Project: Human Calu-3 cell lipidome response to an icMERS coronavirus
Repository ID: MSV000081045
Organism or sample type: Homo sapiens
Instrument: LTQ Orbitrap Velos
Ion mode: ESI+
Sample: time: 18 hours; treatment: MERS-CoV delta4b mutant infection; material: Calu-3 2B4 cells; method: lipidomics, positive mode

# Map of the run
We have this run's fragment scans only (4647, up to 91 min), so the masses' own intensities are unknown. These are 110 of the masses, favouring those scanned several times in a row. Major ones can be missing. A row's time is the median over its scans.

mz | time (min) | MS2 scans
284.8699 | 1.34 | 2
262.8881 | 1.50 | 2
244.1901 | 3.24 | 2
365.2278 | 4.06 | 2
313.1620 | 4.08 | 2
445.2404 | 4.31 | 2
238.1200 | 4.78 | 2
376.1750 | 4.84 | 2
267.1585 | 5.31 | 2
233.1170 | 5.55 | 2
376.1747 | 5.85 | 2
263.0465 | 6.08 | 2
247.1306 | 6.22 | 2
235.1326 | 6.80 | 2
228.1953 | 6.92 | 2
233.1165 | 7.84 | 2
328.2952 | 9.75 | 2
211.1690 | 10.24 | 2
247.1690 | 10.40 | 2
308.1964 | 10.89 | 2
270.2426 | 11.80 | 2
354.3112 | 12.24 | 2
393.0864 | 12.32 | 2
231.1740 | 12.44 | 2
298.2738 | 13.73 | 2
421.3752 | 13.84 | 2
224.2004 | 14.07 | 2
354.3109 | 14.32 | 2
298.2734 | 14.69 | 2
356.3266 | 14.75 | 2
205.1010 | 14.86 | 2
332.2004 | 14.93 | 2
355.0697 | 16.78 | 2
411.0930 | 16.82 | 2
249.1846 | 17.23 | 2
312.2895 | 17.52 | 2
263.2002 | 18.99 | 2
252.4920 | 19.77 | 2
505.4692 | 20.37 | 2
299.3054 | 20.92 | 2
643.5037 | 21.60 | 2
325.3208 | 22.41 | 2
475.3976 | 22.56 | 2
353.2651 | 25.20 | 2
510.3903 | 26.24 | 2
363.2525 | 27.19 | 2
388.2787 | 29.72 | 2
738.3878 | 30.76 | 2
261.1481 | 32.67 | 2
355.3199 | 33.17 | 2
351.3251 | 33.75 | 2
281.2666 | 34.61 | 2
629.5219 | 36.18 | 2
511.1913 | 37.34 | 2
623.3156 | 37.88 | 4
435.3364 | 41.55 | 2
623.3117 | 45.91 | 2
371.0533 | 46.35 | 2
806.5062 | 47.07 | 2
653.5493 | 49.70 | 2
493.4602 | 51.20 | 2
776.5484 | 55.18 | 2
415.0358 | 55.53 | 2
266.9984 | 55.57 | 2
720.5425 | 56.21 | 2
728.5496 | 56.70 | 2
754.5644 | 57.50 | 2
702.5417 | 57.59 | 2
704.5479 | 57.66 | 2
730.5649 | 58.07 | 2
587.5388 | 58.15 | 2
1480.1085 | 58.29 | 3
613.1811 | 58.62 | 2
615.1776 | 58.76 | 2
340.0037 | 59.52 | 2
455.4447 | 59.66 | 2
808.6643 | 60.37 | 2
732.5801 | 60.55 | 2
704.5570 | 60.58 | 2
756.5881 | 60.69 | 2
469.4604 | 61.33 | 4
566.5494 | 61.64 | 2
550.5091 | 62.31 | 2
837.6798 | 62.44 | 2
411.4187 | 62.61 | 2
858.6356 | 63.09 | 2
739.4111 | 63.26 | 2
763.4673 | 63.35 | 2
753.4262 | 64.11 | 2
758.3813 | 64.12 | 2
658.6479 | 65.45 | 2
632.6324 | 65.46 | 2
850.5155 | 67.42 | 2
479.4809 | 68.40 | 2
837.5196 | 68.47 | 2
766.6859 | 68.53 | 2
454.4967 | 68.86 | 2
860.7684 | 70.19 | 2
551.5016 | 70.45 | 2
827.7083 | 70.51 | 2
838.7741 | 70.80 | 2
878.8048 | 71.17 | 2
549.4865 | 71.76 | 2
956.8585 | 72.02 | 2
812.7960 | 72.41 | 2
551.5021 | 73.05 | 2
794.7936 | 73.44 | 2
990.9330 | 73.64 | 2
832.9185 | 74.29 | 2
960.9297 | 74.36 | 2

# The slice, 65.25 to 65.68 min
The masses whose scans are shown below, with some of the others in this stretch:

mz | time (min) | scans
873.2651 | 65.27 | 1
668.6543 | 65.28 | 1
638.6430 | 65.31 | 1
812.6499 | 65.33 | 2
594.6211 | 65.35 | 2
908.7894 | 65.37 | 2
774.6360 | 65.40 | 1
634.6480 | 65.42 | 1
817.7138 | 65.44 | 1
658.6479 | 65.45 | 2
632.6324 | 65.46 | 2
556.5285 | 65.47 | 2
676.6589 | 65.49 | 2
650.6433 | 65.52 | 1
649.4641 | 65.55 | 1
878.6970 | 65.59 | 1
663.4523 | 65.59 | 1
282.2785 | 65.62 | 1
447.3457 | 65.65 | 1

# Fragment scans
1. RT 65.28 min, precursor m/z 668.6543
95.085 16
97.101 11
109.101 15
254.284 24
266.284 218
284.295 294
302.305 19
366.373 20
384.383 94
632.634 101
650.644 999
Likely formula C42H85NO4 ([M+H]+, ion C42H86NO4+). Confidence 1.00.
Peak formulas, by exact mass: 266.284 C18H36N+; 284.295 C18H38NO+; 384.383 C24H50NO2+; 632.634 C42H82NO2+ loss of 2 H2O; 650.644 C42H84NO3+ loss of H2O

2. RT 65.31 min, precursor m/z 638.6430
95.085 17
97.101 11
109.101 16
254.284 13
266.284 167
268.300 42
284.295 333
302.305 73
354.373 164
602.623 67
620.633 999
Likely the lipid Cer 41:0;O2 (C41H83NO3, [M+H]+). Confidence 0.82.
Peak formulas, by exact mass: 266.284 C18H36N+; 268.300 C18H38N+; 284.295 C18H38NO+; 302.305 C18H40NO2+; 354.373 C23H48NO+; 602.623 C41H80NO+ loss of 2 H2O; 620.633 C41H82NO2+ loss of H2O

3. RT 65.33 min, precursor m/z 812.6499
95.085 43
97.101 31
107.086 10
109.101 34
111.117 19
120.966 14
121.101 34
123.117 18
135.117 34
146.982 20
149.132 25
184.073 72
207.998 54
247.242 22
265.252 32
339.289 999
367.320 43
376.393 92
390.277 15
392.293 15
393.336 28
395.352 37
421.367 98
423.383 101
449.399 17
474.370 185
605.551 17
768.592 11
Likely formula C47H90NO7P ([M+H]+, ion C47H91NO7P+). Confidence 0.99. Likely class: Glycerophospholipids.
Peak formulas, by exact mass: 95.085 C7H11+; 184.073 C5H15NO4P+; 339.289 C21H39O3+; 367.320 C23H43O3+; 376.393 C26H50N+; 421.367 C27H49O3+; 423.383 C27H51O3+; 474.370 C26H53NO4P+

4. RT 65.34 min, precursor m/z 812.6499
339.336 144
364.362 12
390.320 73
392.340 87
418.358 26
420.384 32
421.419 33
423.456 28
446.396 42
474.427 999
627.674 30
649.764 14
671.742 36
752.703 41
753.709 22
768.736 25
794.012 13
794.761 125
Ion formula C47H91NO7P+; adduct and structure open. A better scan would help confirm this.

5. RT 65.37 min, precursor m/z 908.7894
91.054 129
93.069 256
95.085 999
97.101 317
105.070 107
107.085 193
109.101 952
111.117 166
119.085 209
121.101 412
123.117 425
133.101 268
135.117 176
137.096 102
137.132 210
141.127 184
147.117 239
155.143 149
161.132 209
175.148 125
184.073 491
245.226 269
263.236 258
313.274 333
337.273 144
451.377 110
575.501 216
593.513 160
Low-mass fragments fit 161.132 C12H17+, 155.143 C10H19O+, 147.117 C11H15+, 141.127 C9H17O+, 137.132 C10H17+, 137.096 C9H13O+, 135.117 C10H15+, 133.101 C10H13+, 123.117 C9H15+, 121.101 C9H13+, 119.085 C9H11+, 111.117 C8H15+, 109.101 C8H13+, 107.085 C8H11+, 105.070 C8H9+, 97.101 C7H13+, 95.085 C7H11+, 93.069 C7H9+, 91.054 C7H7+.

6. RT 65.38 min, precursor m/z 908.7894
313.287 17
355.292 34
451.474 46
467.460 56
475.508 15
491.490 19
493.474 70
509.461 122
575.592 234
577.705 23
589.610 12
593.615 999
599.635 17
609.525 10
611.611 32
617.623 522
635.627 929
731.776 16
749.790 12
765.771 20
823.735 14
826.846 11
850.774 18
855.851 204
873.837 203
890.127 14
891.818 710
Ion formula probably C55H106NO8+. A better scan would help confirm this.

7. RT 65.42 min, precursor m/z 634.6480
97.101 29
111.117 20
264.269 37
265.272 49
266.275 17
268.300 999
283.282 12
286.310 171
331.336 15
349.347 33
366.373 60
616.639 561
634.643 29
Ion formula C42H84NO2+; adduct and structure open. Confidence 1.00.
Peak formulas, by exact mass: 268.300 C18H38N+; 286.310 C18H40NO+; 366.373 C24H48NO+; 616.639 C42H82NO+ loss of H2O; 634.643 C42H84NO2+ precursor

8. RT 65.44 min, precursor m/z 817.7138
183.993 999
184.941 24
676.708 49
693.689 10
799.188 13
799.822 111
Ion formula probably C47H98N2O6P+. A better scan would help confirm this.

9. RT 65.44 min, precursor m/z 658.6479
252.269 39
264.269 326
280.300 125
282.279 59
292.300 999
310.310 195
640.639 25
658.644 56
[M+H-H2O]+ of Cer 44:2;O2, C44H85NO3 (rule-based lipid annotation).
Peak formulas, by exact mass: 264.269 C18H34N+; 280.300 C19H38N+; 282.279 C18H36NO+; 292.300 C20H38N+; 310.310 C20H40NO+; 658.644 C44H84NO2+ precursor

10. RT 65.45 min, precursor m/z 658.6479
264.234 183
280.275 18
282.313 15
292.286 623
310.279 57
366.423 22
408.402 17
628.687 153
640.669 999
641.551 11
Ion formula C44H84NO2+; adduct and structure open. A better scan would help confirm this. Some main peaks are unassigned, so the spectrum may be mixed.

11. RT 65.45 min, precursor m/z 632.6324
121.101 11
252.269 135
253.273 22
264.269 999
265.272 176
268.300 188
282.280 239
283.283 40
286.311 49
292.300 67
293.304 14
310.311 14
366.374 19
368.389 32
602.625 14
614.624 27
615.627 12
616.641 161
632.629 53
Fragments are those of a ceramide. Mass fits Cer 18:1;O2/24:0, C42H83NO3, as [M+H-H2O]+.
Peak formulas, by exact mass: 252.269 C17H34N+; 264.269 C18H34N+; 268.300 C18H38N+; 282.280 C18H36NO+; 286.311 C18H40NO+; 292.300 C20H38N+; 632.629 C42H82NO2+ precursor

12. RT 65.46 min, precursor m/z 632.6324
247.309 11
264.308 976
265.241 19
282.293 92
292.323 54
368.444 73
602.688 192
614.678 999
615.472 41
Likely inorganic or metal-containing ion. Confidence 0.80.

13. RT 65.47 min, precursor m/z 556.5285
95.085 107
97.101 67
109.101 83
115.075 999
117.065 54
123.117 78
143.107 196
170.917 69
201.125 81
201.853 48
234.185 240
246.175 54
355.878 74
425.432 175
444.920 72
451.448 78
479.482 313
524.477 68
Ion formula probably C34H70NO4+. Confidence 0.75. Likely class: Fatty Acyls.
Peak formulas, by exact mass: 95.085 C7H11+; 97.101 C7H13+; 109.101 C8H13+; 115.075 C6H11O2+; 123.117 C9H15+; 143.107 C8H15O2+; 234.185 C15H24NO+; 479.482 C32H63O2+ loss of C2H7NO2

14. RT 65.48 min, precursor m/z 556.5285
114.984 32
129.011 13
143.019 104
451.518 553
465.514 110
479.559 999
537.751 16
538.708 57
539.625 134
Ion formula probably C34H70NO4+. A better scan would help confirm this. Some main peaks are unassigned, so the spectrum may be mixed.

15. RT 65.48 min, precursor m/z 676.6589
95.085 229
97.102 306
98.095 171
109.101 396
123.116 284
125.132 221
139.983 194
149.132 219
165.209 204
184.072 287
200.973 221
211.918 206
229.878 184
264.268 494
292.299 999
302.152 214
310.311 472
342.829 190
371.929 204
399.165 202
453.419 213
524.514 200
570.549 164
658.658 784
Appears at about the same time as scan 9, and together they fit one molecule, C44H85NO3, as [M+H-H2O]+ there and [M+H]+ here. [M+H]+ of Cer 44:2;O2, C44H85NO3. Confidence 1.00.
Peak formulas, by exact mass: 95.085 C7H11+; 97.102 C7H13+; 109.101 C8H13+; 123.116 C9H15+; 125.132 C9H17+; 149.132 C11H17+; 264.268 C18H34N+; 292.299 C20H38N+; 310.311 C20H40NO+

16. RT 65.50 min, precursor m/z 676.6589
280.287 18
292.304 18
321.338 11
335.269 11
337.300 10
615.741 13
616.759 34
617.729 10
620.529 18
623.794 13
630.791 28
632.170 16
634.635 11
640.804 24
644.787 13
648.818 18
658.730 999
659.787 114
Appears at about the same time as scan 9, and the two masses fit one molecule, C44H85NO3, as [M+H-H2O]+ there and [M+H]+ here. That would make the ion C44H86NO3+.

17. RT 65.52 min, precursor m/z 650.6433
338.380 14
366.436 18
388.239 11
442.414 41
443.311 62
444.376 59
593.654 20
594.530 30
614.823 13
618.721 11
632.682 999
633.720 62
Ion formula probably C42H84NO3+.

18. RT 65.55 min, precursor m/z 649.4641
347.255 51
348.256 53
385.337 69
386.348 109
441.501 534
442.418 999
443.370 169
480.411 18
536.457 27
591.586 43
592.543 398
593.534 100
Ion formula probably C42H64O3P+. What was isolated is the M+2 isotope of that ion.

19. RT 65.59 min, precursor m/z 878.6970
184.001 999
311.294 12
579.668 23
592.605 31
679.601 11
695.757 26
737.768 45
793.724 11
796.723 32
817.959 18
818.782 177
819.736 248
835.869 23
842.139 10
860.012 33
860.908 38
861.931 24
Ion formula probably C52H97NO7P+. A better scan would help confirm this.

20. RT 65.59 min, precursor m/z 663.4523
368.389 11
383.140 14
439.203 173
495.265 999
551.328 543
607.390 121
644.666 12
[M+H]+, C42H63O4P, c1(C(C)(C)C)ccc(OP(=O)(Oc2ccc(C(C)(C)C)cc2C(C)(C)C)Oc2ccc(C(C)(C)C)cc2C(C)(C)C)c(C(C)(C)C)c1, Tris(2,4-di-tert-butylphenyl)phosphate [level 2]. Compound class: Organic acids and derivatives / Organic phosphoric acids and derivatives.
Peak formulas, by exact mass: 383.140 C22H24O4P+; 439.203 C26H32O4P+; 495.265 C30H40O4P+; 551.328 C34H48O4P+; 607.390 C38H56O4P+ loss of C4H8

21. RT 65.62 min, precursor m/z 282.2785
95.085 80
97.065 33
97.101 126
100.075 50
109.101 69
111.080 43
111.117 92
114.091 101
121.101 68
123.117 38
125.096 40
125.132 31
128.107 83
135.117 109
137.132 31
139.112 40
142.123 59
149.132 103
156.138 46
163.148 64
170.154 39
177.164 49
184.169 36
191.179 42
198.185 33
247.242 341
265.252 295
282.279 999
C18H35NO, seen as [M+H]+: FA 18:1 amide. Double-bond position and branching are not determined. (fatty acid amide).
Peak formulas, by exact mass: 95.085 C7H11+; 97.065 C6H9O+; 97.101 C7H13+; 100.075 C5H10NO+; 109.101 C8H13+; 111.080 C7H11O+; 111.117 C8H15+; 114.091 C6H12NO+; 121.101 C9H13+; 123.117 C9H15+; 125.096 C8H13O+; 125.132 C9H17+; 128.107 C7H14NO+; 135.117 C10H15+; 137.132 C10H17+; 139.112 C9H15O+; 142.123 C8H16NO+; 149.132 C11H17+; 156.138 C9H18NO+; 170.154 C10H20NO+; 184.169 C11H22NO+ loss of C7H14; 198.185 C12H24NO+ loss of C6H12; 247.242 C18H31+ loss of H2O + NH3; 265.252 C18H33O+ loss of NH3; 282.279 C18H36NO+ precursor

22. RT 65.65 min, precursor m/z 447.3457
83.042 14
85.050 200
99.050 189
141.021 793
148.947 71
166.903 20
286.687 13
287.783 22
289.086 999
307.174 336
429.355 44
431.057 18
Ion formula probably C28H47O4+. A better scan would help confirm this. Some main peaks are unassigned, so the spectrum may be mixed.

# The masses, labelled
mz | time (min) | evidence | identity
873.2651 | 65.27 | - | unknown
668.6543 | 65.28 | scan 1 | probably C42H85NO4 [M+H]+
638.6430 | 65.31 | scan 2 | likely Cer 41:0;O2, C41H83NO3 [M+H]+
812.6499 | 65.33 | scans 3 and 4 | probably C47H90NO7P [M+H]+
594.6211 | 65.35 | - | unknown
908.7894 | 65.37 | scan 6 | tentatively C55H106NO8+
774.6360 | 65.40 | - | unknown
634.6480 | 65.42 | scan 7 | C42H84NO2+
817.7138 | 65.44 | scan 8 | tentatively C47H98N2O6P+
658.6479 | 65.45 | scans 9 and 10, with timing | probably [M+H-H2O]+ of the molecule that gives 676.6589 (Cer 44:2;O2)
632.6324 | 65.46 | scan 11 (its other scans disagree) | Cer 18:1;O2/24:0, C42H83NO3 [M+H-H2O]+
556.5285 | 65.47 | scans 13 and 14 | tentatively C34H70NO4+
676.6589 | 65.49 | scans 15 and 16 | Cer 44:2;O2, C44H85NO3 [M+H]+
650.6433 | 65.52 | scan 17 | tentatively C42H84NO3+
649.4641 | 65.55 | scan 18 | perhaps an isotope peak of C42H64O3P+
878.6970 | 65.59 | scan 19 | tentatively C52H97NO7P+
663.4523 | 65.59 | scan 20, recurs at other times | putatively Tris(2,4-di-tert-butylphenyl)phosphate, C42H63O4P [M+H]+, usually a lab contaminant (perhaps background, or a peak's tail)
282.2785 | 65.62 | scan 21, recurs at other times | putatively FA 18:1 amide, C18H35NO [M+H]+, usually a lab contaminant (perhaps background, or a peak's tail)
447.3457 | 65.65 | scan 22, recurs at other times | tentatively C28H47O4+ (the spectrum may be mixed) (perhaps background, or a peak's tail)

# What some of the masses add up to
- At 65.49 min, 2 masses probably come from one molecule, Cer 44:2;O2 (C44H85NO3): 676.6589 [M+H]+ and 658.6479 [M+H-H2O]+.